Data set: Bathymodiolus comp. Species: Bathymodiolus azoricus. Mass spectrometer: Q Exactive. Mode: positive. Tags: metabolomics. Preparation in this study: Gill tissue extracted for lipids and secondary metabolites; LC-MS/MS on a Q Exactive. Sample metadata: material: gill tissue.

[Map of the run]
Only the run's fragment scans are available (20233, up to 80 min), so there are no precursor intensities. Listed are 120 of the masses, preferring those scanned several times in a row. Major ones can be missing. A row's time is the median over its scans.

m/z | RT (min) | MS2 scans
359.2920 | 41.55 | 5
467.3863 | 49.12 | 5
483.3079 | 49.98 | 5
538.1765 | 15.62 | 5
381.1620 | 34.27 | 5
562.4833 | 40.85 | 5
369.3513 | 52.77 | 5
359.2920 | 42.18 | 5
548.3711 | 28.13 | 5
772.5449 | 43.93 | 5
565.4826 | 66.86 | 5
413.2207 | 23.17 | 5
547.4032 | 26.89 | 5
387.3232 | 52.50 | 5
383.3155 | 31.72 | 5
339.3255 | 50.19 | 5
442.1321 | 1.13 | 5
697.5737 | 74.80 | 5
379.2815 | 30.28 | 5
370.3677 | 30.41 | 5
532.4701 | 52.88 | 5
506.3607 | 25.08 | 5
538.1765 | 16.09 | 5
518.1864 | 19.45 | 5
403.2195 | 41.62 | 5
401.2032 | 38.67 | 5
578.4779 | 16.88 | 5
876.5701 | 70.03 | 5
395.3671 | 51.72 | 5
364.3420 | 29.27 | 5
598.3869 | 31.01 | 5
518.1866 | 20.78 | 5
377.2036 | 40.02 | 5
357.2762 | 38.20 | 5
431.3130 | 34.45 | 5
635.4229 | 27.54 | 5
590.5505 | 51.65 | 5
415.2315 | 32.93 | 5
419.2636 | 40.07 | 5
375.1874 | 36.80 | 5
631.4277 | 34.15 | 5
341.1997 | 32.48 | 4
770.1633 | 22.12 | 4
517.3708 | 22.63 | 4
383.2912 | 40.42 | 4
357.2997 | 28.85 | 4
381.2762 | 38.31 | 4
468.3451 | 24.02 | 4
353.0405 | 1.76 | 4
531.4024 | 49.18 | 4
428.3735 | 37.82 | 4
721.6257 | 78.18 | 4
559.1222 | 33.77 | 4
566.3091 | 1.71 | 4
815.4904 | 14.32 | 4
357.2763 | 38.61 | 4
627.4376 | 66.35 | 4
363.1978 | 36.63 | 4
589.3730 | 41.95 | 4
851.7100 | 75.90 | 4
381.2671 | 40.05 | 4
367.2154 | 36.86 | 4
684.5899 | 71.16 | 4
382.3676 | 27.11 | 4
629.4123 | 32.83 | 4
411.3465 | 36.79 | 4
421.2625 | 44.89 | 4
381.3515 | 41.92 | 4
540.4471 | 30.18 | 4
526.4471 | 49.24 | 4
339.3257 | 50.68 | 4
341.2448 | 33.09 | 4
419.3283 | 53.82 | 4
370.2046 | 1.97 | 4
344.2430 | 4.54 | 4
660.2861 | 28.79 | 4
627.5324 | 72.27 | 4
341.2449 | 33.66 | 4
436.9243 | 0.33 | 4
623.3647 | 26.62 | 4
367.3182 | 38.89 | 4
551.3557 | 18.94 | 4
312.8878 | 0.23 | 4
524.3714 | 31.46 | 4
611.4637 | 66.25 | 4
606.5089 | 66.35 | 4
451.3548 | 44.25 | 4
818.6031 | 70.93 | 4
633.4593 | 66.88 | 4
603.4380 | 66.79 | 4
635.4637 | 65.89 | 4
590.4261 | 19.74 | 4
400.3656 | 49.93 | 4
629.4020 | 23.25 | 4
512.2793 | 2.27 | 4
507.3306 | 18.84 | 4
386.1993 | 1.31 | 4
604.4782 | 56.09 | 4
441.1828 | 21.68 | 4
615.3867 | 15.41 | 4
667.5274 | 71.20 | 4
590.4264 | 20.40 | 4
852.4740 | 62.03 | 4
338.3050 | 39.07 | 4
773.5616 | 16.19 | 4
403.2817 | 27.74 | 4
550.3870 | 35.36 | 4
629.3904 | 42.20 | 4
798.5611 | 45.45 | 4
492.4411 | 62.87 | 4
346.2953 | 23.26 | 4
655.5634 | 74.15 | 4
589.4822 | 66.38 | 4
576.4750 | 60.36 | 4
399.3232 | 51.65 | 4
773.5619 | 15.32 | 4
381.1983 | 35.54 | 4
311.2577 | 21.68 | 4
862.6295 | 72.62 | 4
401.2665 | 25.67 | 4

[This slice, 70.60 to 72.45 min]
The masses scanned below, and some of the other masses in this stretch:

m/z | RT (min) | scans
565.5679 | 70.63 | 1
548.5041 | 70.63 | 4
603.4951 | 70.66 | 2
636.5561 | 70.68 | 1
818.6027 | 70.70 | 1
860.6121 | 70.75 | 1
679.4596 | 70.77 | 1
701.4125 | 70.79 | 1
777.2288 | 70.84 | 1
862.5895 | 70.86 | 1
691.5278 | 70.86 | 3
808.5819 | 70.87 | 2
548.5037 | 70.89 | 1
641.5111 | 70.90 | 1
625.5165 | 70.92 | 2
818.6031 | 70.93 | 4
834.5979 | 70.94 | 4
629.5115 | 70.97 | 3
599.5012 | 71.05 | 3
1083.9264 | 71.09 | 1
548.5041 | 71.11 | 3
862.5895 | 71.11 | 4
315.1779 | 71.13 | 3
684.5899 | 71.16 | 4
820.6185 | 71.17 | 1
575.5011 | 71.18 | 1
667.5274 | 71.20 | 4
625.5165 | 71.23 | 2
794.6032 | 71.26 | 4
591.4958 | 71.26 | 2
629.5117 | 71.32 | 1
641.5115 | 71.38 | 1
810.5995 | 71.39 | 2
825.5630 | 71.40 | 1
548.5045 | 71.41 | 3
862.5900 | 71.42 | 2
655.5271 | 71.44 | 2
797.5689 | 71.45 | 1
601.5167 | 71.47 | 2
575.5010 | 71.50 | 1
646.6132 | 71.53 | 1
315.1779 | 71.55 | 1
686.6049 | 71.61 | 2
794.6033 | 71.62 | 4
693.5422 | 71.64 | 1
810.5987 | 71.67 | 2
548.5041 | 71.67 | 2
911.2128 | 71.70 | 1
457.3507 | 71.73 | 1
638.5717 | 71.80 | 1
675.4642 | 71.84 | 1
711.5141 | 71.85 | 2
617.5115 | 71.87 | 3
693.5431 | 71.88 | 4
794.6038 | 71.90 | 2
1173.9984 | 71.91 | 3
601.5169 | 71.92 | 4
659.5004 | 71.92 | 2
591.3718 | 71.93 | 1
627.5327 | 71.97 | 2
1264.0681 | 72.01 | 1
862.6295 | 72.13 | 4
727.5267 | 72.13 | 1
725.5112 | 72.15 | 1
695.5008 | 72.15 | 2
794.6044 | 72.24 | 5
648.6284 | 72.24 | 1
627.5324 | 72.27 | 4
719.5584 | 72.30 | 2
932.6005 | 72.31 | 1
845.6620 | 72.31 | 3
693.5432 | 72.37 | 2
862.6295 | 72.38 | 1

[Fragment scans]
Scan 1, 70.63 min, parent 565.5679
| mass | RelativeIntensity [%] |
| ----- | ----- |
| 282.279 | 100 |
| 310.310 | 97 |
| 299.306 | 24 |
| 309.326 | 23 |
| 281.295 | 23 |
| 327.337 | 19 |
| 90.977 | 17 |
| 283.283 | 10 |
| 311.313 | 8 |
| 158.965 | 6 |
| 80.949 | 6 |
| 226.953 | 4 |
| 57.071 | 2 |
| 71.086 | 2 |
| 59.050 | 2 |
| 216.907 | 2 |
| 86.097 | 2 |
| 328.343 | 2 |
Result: The ion is C36H73N2O2+.

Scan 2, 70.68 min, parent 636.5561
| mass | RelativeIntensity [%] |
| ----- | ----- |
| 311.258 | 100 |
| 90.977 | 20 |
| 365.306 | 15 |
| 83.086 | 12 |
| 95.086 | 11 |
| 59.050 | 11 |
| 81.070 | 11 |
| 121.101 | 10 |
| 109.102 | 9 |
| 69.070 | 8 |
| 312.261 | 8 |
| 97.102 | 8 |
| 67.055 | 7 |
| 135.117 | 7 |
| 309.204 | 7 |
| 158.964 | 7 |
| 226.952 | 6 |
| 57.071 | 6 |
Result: diacylglycerol; DG 16:1_20:2; C39H70O5; [M+NH4]+. Double-bond positions are not determined.
Peak formulas, by exact mass:
  365.306: C23H41O3+
  311.258: C19H35O3+
  135.117: C10H15+
  121.101: C9H13+
  109.102: C8H13+
  97.102: C7H13+
  95.086: C7H11+
  83.086: C6H11+
  81.070: C6H9+
  69.070: C5H9+
  67.055: C5H7+
  59.050: C3H7O+
  57.071: C4H9+

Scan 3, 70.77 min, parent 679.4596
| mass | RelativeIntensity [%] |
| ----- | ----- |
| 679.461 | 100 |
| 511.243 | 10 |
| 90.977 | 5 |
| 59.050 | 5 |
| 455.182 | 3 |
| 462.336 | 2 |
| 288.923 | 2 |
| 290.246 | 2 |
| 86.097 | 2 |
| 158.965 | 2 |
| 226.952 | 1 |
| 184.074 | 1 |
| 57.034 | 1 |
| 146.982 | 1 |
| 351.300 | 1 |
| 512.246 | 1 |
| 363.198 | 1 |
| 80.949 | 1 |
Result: Fragments with one fitting formula: 86.097 C5H12N+. Formula: undetermined. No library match.

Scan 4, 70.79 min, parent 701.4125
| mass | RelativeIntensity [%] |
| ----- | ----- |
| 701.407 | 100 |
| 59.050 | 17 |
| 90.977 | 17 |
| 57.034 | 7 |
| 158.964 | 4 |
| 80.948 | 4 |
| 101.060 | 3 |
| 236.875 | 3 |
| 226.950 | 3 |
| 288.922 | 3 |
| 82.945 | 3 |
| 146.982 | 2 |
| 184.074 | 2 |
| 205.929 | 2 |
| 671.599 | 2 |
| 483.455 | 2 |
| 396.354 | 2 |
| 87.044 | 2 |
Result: Fragments with one fitting formula: 101.060 C5H9O2+, 87.044 C4H7O2+, 59.050 C3H7O+, 57.034 C3H5O+. Formula: undetermined. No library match.

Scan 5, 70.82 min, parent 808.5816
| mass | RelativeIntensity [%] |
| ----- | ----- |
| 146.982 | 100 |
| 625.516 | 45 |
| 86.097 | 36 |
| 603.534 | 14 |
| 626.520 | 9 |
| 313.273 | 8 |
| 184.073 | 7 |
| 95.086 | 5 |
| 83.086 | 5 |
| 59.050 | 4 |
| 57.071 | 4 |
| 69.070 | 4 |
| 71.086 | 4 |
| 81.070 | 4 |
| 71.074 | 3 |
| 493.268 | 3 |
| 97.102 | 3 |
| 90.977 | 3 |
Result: C44H84NNaO8P+; most likely C44H84NO8P as [M+Na]+. No structure assigned. Confidence 0.70.
Peak formulas, by exact mass:
  146.982: C2H5NaO4P+
  95.086: C7H11+
  86.097: C5H12N+
  83.086: C6H11+
  69.070: C5H9+
  59.050: C3H7O+
  57.071: C4H9+

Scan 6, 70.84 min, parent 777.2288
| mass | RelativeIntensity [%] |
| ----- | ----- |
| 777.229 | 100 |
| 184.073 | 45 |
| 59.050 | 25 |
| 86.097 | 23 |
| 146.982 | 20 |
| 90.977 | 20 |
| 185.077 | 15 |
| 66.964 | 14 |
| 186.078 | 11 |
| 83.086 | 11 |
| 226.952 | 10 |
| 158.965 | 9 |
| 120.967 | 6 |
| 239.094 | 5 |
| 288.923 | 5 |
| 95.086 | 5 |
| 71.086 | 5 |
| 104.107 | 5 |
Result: Fragments with one fitting formula: 104.107 C5H14NO+, 95.086 C7H11+, 86.097 C5H12N+, 83.086 C6H11+, 71.086 C5H11+. Formula: undetermined. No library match.

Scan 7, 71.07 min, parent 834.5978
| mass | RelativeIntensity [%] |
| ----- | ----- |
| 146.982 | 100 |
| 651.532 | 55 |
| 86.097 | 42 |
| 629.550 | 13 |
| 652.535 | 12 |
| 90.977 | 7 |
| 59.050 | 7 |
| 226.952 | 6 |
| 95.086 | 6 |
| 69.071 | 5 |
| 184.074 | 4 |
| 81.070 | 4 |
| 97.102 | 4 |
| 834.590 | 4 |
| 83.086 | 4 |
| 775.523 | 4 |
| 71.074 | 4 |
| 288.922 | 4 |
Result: C46H86NNaO8P+; most likely C46H86NO8P as [M+Na]+. No structure assigned. Confidence 0.80.
Peak formulas, by exact mass:
  146.982: C2H5NaO4P+
  97.102: C7H13+
  95.086: C7H11+
  86.097: C5H12N+
  81.070: C6H9+
  69.071: C5H9+
  59.050: C3H7O+

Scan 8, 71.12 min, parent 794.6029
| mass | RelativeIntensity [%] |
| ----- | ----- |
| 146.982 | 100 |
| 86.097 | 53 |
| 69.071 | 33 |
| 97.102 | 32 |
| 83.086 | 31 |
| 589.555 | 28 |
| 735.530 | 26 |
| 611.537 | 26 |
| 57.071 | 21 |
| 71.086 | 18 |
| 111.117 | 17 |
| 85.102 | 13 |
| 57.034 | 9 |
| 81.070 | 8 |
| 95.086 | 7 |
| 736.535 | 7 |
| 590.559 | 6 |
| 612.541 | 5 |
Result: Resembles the [M+Na]+ spectrum of PC 36:2 (m/z 808.5827); the precursor differs by +H2 -O. Ion C44H86NNaO7P+, neutral C44H86NO7P. The formula is firmer than the structure.
Peak formulas, by exact mass:
  735.530: C41H77NaO7P+ (loss of C3H9N)
  589.555: C37H74NaO3+
  146.982: C2H5NaO4P+
  97.102: C7H13+
  95.086: C7H11+
  86.097: C5H12N+
  83.086: C6H11+
  81.070: C6H9+
  71.086: C5H11+

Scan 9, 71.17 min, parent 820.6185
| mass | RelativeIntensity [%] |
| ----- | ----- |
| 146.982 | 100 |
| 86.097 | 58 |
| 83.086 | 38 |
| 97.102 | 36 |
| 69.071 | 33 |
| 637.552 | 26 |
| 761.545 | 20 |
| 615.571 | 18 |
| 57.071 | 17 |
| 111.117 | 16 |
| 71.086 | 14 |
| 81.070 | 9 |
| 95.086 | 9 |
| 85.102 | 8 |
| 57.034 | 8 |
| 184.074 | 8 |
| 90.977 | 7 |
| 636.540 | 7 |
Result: A weak lead: PC O-38:3, C46H88NO7P, [M+Na]+. Confidence 0.55.
Peak formulas, by exact mass:
  761.545: C43H79NaO7P+ (loss of C3H9N)
  146.982: C2H5NaO4P+
  111.117: C8H15+
  97.102: C7H13+
  95.086: C7H11+
  86.097: C5H12N+
  85.102: C6H13+
  83.086: C6H11+
  81.070: C6H9+
  71.086: C5H11+
  69.071: C5H9+
  57.071: C4H9+
  57.034: C3H5O+

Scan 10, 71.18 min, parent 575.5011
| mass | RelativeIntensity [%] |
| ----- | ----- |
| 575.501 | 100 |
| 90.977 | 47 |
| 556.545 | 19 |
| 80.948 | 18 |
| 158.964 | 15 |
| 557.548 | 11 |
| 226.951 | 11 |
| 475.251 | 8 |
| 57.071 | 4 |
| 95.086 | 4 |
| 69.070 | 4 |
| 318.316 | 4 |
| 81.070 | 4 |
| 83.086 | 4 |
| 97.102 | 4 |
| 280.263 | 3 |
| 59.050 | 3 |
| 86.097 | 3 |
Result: Fragments with one fitting formula: 97.102 C7H13+, 95.086 C7H11+, 86.097 C5H12N+, 83.086 C6H11+, 81.070 C6H9+, 69.070 C5H9+, 59.050 C3H7O+, 57.071 C4H9+. Formula: undetermined. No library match.

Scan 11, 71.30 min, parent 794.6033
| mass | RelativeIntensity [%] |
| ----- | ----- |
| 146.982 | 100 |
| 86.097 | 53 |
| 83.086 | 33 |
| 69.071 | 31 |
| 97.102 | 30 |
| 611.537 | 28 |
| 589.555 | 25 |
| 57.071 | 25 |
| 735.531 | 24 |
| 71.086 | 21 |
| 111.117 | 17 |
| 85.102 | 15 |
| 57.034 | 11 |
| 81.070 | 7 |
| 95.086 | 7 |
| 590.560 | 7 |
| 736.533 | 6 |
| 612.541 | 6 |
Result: Ion C44H86NNaO7P+; neutral C44H86NO7P, RDBE 3; structure open.
Peak formulas, by exact mass:
  735.531: C41H77NaO7P+ (loss of C3H9N)
  146.982: C2H5NaO4P+
  111.117: C8H15+
  97.102: C7H13+
  95.086: C7H11+
  86.097: C5H12N+
  85.102: C6H13+
  83.086: C6H11+
  81.070: C6H9+
  71.086: C5H11+
  69.071: C5H9+
  57.071: C4H9+
  57.034: C3H5O+

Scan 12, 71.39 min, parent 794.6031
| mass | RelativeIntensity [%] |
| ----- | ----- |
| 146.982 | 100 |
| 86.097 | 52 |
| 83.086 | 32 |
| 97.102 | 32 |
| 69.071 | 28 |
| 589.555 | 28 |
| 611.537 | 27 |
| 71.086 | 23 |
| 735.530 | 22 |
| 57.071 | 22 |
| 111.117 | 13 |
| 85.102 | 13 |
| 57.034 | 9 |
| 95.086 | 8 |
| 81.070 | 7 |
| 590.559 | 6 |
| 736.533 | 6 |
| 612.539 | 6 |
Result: Ion C44H86NNaO7P+; neutral C44H86NO7P, RDBE 3; structure open.
Peak formulas, by exact mass:
  735.530: C41H77NaO7P+ (loss of C3H9N)
  611.537: C39H72NaO3+ (loss of C5H14NO4P)
  589.555: C37H74NaO3+
  146.982: C2H5NaO4P+
  111.117: C8H15+
  97.102: C7H13+
  95.086: C7H11+
  86.097: C5H12N+
  85.102: C6H13+
  83.086: C6H11+
  81.070: C6H9+
  71.086: C5H11+
  69.071: C5H9+
  57.071: C4H9+
  57.034: C3H5O+

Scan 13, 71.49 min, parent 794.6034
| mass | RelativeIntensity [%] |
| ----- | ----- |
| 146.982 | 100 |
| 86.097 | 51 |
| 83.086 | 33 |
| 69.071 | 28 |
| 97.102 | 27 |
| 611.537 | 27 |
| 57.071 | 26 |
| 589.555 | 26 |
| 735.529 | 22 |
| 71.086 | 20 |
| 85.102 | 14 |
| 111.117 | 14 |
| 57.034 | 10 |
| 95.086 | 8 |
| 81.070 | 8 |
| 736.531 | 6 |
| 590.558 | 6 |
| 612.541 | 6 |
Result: Best formula C44H86NO7P as [M+Na]+; not identified further.
Peak formulas, by exact mass:
  735.529: C41H77NaO7P+ (loss of C3H9N)
  611.537: C39H72NaO3+ (loss of C5H14NO4P)
  589.555: C37H74NaO3+
  146.982: C2H5NaO4P+
  111.117: C8H15+
  97.102: C7H13+
  95.086: C7H11+
  86.097: C5H12N+
  85.102: C6H13+
  83.086: C6H11+
  81.070: C6H9+
  71.086: C5H11+
  69.071: C5H9+
  57.071: C4H9+
  57.034: C3H5O+

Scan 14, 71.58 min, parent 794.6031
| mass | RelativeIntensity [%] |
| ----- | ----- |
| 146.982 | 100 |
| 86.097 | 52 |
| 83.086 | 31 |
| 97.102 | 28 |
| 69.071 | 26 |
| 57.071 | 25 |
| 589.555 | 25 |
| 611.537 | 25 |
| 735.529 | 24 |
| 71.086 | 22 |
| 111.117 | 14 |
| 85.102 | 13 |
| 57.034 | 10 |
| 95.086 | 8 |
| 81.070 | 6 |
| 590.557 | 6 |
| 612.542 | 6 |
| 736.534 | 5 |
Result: Ion C44H86NNaO7P+; neutral C44H86NO7P, RDBE 3; structure open.
Peak formulas, by exact mass:
  146.982: C2H5NaO4P+
  111.117: C8H15+
  97.102: C7H13+
  95.086: C7H11+
  86.097: C5H12N+
  85.102: C6H13+
  83.086: C6H11+
  81.070: C6H9+
  71.086: C5H11+
  69.071: C5H9+
  57.071: C4H9+
  57.034: C3H5O+

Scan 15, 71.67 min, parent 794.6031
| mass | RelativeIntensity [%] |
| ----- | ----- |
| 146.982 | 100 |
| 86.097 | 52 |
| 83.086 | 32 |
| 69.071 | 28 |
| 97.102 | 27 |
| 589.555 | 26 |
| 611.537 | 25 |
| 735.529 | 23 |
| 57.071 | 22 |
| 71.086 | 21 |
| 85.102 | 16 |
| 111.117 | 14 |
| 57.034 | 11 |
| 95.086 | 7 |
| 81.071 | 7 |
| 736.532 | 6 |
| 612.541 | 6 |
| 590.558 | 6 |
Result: Best formula C44H86NO7P as [M+Na]+; not identified further.
Peak formulas, by exact mass:
  589.555: C37H74NaO3+
  146.982: C2H5NaO4P+
  111.117: C8H15+
  97.102: C7H13+
  95.086: C7H11+
  86.097: C5H12N+
  85.102: C6H13+
  83.086: C6H11+
  81.071: C6H9+
  71.086: C5H11+
  69.071: C5H9+
  57.071: C4H9+
  57.034: C3H5O+

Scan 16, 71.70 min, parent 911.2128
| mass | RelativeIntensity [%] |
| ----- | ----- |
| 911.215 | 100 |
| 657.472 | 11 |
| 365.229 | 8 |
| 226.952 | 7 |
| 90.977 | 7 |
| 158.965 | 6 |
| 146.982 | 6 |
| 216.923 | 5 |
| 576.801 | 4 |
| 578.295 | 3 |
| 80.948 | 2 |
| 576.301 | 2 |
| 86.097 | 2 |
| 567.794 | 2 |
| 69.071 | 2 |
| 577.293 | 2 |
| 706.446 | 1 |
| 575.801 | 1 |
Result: Fragments with one fitting formula: 86.097 C5H12N+, 69.071 C5H9+. Possible markers: 86.097 (leucine or isoleucine immonium). Formula: undetermined. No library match.

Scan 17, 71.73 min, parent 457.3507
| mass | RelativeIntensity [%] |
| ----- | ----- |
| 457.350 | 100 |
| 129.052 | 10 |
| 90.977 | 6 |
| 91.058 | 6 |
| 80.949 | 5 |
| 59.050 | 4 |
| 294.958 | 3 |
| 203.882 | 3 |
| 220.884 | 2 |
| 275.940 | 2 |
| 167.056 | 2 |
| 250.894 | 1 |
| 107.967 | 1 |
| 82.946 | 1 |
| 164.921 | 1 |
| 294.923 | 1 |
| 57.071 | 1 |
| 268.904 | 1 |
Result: Fragments with one fitting formula: 57.071 C4H9+. Formula: undetermined. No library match.

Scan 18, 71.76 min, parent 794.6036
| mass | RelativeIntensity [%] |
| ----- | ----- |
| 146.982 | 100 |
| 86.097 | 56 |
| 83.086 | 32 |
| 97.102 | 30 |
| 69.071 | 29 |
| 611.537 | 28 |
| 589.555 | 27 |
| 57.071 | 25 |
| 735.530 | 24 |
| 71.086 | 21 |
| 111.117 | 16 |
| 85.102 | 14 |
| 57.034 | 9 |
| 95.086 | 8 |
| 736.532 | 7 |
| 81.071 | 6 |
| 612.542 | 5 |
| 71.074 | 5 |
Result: Level 4: C44H86NO7P | [M+Na]+.
Peak formulas, by exact mass:
  735.530: C41H77NaO7P+ (loss of C3H9N)
  146.982: C2H5NaO4P+
  111.117: C8H15+
  97.102: C7H13+
  95.086: C7H11+
  86.097: C5H12N+
  85.102: C6H13+
  83.086: C6H11+
  81.071: C6H9+
  71.086: C5H11+
  69.071: C5H9+
  57.071: C4H9+
  57.034: C3H5O+

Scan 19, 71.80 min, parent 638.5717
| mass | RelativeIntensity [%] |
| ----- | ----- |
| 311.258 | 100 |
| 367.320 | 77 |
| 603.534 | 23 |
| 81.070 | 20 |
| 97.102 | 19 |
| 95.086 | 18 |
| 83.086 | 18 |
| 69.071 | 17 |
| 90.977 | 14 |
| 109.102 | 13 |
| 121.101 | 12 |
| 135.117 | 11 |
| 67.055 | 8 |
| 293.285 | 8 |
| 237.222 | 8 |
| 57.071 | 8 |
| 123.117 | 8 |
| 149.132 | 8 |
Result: Level 3: DG 16:1_20:1 | C39H72O5 | [M+NH4]+.
Peak formulas, by exact mass:
  603.534: C39H71O4+ (loss of H2O + NH3)
  367.320: C23H43O3+
  311.258: C19H35O3+
  293.285: C20H37O+
  237.222: C16H29O+
  135.117: C10H15+
  123.117: C9H15+
  121.101: C9H13+
  109.102: C8H13+
  97.102: C7H13+
  95.086: C7H11+
  83.086: C6H11+
  81.070: C6H9+
  69.071: C5H9+
  67.055: C5H7+
  57.071: C4H9+

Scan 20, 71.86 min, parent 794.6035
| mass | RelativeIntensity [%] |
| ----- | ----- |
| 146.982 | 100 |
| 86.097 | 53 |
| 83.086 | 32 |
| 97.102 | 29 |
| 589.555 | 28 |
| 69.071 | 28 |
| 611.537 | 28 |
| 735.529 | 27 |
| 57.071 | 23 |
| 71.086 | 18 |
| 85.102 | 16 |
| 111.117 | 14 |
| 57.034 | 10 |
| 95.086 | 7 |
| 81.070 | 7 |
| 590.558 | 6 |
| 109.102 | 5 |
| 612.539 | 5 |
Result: Level 4: C44H86NO7P | [M+Na]+.
Peak formulas, by exact mass:
  735.529: C41H77NaO7P+ (loss of C3H9N)
  611.537: C39H72NaO3+ (loss of C5H14NO4P)
  589.555: C37H74NaO3+
  146.982: C2H5NaO4P+
  111.117: C8H15+
  109.102: C8H13+
  97.102: C7H13+
  95.086: C7H11+
  86.097: C5H12N+
  85.102: C6H13+
  83.086: C6H11+
  81.070: C6H9+
  71.086: C5H11+
  69.071: C5H9+
  57.071: C4H9+
  57.034: C3H5O+

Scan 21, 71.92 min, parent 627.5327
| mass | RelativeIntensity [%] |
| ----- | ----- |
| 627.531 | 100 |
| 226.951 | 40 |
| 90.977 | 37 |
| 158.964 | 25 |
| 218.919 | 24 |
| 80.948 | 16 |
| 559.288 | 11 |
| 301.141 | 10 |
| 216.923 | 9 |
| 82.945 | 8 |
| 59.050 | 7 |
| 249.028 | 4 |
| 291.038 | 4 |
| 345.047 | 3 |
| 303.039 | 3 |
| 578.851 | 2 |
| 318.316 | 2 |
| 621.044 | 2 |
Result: Reads as inorganic or metal-containing ion. Confidence 0.80.

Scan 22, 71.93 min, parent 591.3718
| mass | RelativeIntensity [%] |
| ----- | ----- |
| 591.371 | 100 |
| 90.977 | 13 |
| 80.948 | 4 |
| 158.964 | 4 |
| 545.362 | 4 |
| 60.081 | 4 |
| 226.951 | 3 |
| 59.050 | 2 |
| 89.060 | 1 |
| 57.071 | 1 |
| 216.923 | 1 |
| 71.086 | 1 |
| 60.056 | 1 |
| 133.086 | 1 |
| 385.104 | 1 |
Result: Fragments with one fitting formula: 133.086 C6H13O3+, 89.060 C4H9O2+, 71.086 C5H11+, 60.081 C3H10N+, 59.050 C3H7O+, 57.071 C4H9+. Formula: undetermined. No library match.

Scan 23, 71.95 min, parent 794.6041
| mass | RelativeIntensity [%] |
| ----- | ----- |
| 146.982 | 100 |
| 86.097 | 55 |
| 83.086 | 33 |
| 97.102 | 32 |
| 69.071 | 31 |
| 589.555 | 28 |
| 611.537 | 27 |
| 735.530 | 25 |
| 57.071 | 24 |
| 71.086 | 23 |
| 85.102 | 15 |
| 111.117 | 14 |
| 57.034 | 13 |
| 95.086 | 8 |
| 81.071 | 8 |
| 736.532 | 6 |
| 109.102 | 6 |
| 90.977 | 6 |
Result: Formula only (level 4): C44H86NO7P, [M+Na]+.
Peak formulas, by exact mass:
  735.530: C41H77NaO7P+ (loss of C3H9N)
  611.537: C39H72NaO3+ (loss of C5H14NO4P)
  146.982: C2H5NaO4P+
  111.117: C8H15+
  109.102: C8H13+
  97.102: C7H13+
  95.086: C7H11+
  86.097: C5H12N+
  85.102: C6H13+
  83.086: C6H11+
  81.071: C6H9+
  71.086: C5H11+
  69.071: C5H9+
  57.071: C4H9+
  57.034: C3H5O+

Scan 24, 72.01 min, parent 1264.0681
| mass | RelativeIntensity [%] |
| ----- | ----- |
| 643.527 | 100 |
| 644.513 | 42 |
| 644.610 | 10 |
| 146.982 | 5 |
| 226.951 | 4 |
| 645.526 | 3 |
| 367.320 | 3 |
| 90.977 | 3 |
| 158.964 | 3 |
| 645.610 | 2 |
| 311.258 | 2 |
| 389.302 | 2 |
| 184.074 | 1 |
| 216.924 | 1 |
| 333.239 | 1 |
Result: Best ion formula, uncertain: C78H144NaO10+. This ion alone may not settle the call. Much of the strong signal is not assigned to this ion.

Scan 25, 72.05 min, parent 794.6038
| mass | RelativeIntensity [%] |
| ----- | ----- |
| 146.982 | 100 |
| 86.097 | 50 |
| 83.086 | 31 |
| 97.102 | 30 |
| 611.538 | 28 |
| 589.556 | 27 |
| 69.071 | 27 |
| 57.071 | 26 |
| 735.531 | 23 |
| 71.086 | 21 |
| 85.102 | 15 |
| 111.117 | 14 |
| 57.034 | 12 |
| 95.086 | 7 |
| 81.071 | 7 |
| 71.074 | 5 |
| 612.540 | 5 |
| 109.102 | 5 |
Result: Level 4: C44H86NO7P | [M+Na]+.
Peak formulas, by exact mass:
  735.531: C41H77NaO7P+ (loss of C3H9N)
  611.538: C39H72NaO3+ (loss of C5H14NO4P)
  146.982: C2H5NaO4P+
  111.117: C8H15+
  109.102: C8H13+
  97.102: C7H13+
  95.086: C7H11+
  86.097: C5H12N+
  85.102: C6H13+
  83.086: C6H11+
  81.071: C6H9+
  71.086: C5H11+
  69.071: C5H9+
  57.071: C4H9+
  57.034: C3H5O+

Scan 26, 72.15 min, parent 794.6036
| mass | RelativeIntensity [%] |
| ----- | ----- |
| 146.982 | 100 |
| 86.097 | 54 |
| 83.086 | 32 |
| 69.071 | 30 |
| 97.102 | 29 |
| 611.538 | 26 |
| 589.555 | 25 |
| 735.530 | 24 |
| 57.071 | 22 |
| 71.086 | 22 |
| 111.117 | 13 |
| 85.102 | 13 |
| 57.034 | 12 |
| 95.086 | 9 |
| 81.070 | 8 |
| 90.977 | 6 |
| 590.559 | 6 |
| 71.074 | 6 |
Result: Level 4: C44H86NO7P | [M+Na]+.
Peak formulas, by exact mass:
  735.530: C41H77NaO7P+ (loss of C3H9N)
  611.538: C39H72NaO3+ (loss of C5H14NO4P)
  146.982: C2H5NaO4P+
  111.117: C8H15+
  97.102: C7H13+
  95.086: C7H11+
  86.097: C5H12N+
  85.102: C6H13+
  83.086: C6H11+
  81.070: C6H9+
  71.086: C5H11+
  69.071: C5H9+
  57.071: C4H9+
  57.034: C3H5O+

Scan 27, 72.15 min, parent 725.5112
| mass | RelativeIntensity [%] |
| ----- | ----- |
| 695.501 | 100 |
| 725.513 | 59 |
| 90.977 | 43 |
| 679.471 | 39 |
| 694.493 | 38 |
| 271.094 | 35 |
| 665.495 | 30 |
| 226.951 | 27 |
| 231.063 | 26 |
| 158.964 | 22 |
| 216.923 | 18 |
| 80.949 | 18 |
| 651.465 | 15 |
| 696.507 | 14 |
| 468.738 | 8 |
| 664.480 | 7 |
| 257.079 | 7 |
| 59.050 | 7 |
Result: Neutral losses: C2H6O to 679.471. Fragments with one fitting formula: 59.050 C3H7O+. Formula: undetermined. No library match.

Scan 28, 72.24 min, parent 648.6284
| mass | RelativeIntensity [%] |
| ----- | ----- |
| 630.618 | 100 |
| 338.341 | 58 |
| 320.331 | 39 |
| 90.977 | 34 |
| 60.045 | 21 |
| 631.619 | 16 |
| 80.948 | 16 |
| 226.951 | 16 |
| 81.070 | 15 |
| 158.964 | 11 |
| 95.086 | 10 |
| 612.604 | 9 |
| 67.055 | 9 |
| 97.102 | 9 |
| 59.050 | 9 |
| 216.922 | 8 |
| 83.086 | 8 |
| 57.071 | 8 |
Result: C42H82NO3+; most likely C42H81NO3 as [M+H]+. No structure assigned. Confidence 0.77. Class: Sphingolipids.
Peak formulas, by exact mass:
  630.618: C42H80NO2+ (loss of H2O)
  320.331: C22H42N+
  97.102: C7H13+
  95.086: C7H11+
  83.086: C6H11+
  81.070: C6H9+
  67.055: C5H7+
  60.045: C2H6NO+
  59.050: C3H7O+
  57.071: C4H9+

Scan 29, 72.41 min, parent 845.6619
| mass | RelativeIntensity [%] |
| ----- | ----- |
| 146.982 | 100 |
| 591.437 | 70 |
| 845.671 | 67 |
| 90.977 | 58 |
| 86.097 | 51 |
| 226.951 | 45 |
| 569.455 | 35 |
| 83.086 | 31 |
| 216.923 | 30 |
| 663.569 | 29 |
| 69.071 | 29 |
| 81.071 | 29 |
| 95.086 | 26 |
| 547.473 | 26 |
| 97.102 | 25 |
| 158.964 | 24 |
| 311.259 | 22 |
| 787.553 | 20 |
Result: Fragments with one fitting formula: 97.102 C7H13+, 95.086 C7H11+, 86.097 C5H12N+, 83.086 C6H11+, 81.071 C6H9+, 69.071 C5H9+. Possible markers: 86.097 (leucine or isoleucine immonium). Formula: undetermined. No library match.

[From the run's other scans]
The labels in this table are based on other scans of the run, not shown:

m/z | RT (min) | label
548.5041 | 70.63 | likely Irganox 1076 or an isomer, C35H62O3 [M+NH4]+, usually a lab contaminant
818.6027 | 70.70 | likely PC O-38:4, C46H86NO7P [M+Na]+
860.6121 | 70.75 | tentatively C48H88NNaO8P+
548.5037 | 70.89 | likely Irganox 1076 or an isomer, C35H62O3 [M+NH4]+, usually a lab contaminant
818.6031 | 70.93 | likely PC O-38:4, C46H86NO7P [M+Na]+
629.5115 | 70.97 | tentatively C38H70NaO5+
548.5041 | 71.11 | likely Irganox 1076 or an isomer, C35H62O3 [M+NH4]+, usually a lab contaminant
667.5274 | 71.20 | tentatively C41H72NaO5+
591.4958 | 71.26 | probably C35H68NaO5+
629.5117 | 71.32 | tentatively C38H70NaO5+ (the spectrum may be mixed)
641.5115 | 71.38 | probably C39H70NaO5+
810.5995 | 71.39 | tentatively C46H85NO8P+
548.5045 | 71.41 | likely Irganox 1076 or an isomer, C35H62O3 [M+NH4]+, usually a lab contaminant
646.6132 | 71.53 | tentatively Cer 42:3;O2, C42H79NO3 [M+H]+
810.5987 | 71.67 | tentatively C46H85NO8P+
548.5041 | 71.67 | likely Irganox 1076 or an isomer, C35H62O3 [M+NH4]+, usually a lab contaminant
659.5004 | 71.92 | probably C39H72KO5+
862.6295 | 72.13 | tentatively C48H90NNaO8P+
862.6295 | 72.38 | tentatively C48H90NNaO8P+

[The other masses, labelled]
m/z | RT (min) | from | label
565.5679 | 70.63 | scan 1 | probably C36H73N2O2+
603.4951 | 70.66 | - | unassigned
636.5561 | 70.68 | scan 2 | DG 16:1_20:2, C39H70O5 [M+NH4]+
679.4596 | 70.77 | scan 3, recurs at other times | unassigned (perhaps background, or a peak's tail)
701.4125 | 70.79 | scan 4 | unassigned
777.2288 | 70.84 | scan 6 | unassigned
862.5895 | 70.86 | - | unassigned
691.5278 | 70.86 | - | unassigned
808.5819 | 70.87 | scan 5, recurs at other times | probably C44H84NO8P [M+Na]+ (perhaps background, or a peak's tail)
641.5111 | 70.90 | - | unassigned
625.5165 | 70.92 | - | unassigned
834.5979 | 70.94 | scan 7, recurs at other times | probably C46H86NO8P [M+Na]+ (perhaps background, or a peak's tail)
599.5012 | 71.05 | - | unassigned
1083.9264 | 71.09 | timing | probably [2M+Na]+ of the molecule that gives 548.5041 (likely Irganox 1076 or an isomer), usually a lab contaminant
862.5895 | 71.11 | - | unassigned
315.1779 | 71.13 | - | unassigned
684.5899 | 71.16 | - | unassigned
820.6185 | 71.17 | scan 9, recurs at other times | tentatively PC O-38:3, C46H88NO7P [M+Na]+ (perhaps background, or a peak's tail)
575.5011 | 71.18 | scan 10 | unassigned
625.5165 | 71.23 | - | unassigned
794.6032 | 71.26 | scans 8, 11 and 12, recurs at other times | probably C44H86NO7P [M+Na]+ (perhaps background, or a peak's tail)
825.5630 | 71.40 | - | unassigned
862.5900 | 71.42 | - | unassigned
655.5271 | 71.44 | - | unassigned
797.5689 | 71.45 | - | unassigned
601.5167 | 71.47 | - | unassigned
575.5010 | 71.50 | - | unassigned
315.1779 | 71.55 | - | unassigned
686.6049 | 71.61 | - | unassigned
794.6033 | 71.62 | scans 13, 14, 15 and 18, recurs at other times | probably C44H86NO7P [M+Na]+ (perhaps background, or a peak's tail)
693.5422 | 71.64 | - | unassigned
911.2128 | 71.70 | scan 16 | unassigned
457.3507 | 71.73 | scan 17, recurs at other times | unassigned (perhaps background, or a peak's tail)
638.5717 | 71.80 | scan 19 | DG 16:1_20:1, C39H72O5 [M+NH4]+
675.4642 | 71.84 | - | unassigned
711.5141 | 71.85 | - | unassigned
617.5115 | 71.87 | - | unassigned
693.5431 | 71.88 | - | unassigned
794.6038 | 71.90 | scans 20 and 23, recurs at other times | probably C44H86NO7P [M+Na]+ (perhaps background, or a peak's tail)
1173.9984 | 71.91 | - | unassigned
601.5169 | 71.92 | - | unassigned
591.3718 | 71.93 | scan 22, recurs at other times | unassigned (perhaps background, or a peak's tail)
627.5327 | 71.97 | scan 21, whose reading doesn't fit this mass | unassigned
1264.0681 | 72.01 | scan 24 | tentatively C78H144NaO10+ (the spectrum may be mixed)
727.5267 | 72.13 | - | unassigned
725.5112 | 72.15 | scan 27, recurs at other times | unassigned (perhaps background, or a peak's tail)
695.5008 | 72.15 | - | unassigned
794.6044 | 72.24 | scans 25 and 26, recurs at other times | probably C44H86NO7P [M+Na]+ (perhaps background, or a peak's tail)
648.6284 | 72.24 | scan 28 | probably C42H81NO3 [M+H]+
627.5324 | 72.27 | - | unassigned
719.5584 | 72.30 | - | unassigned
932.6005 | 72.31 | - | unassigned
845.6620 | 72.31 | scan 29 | unassigned
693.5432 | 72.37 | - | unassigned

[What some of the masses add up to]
- At 71.11 min, 2 masses probably come from one molecule, likely Irganox 1076 or an isomer (C35H62O3), usually a lab contaminant: 548.5041 [M+NH4]+ and 1083.9264 [2M+Na]+.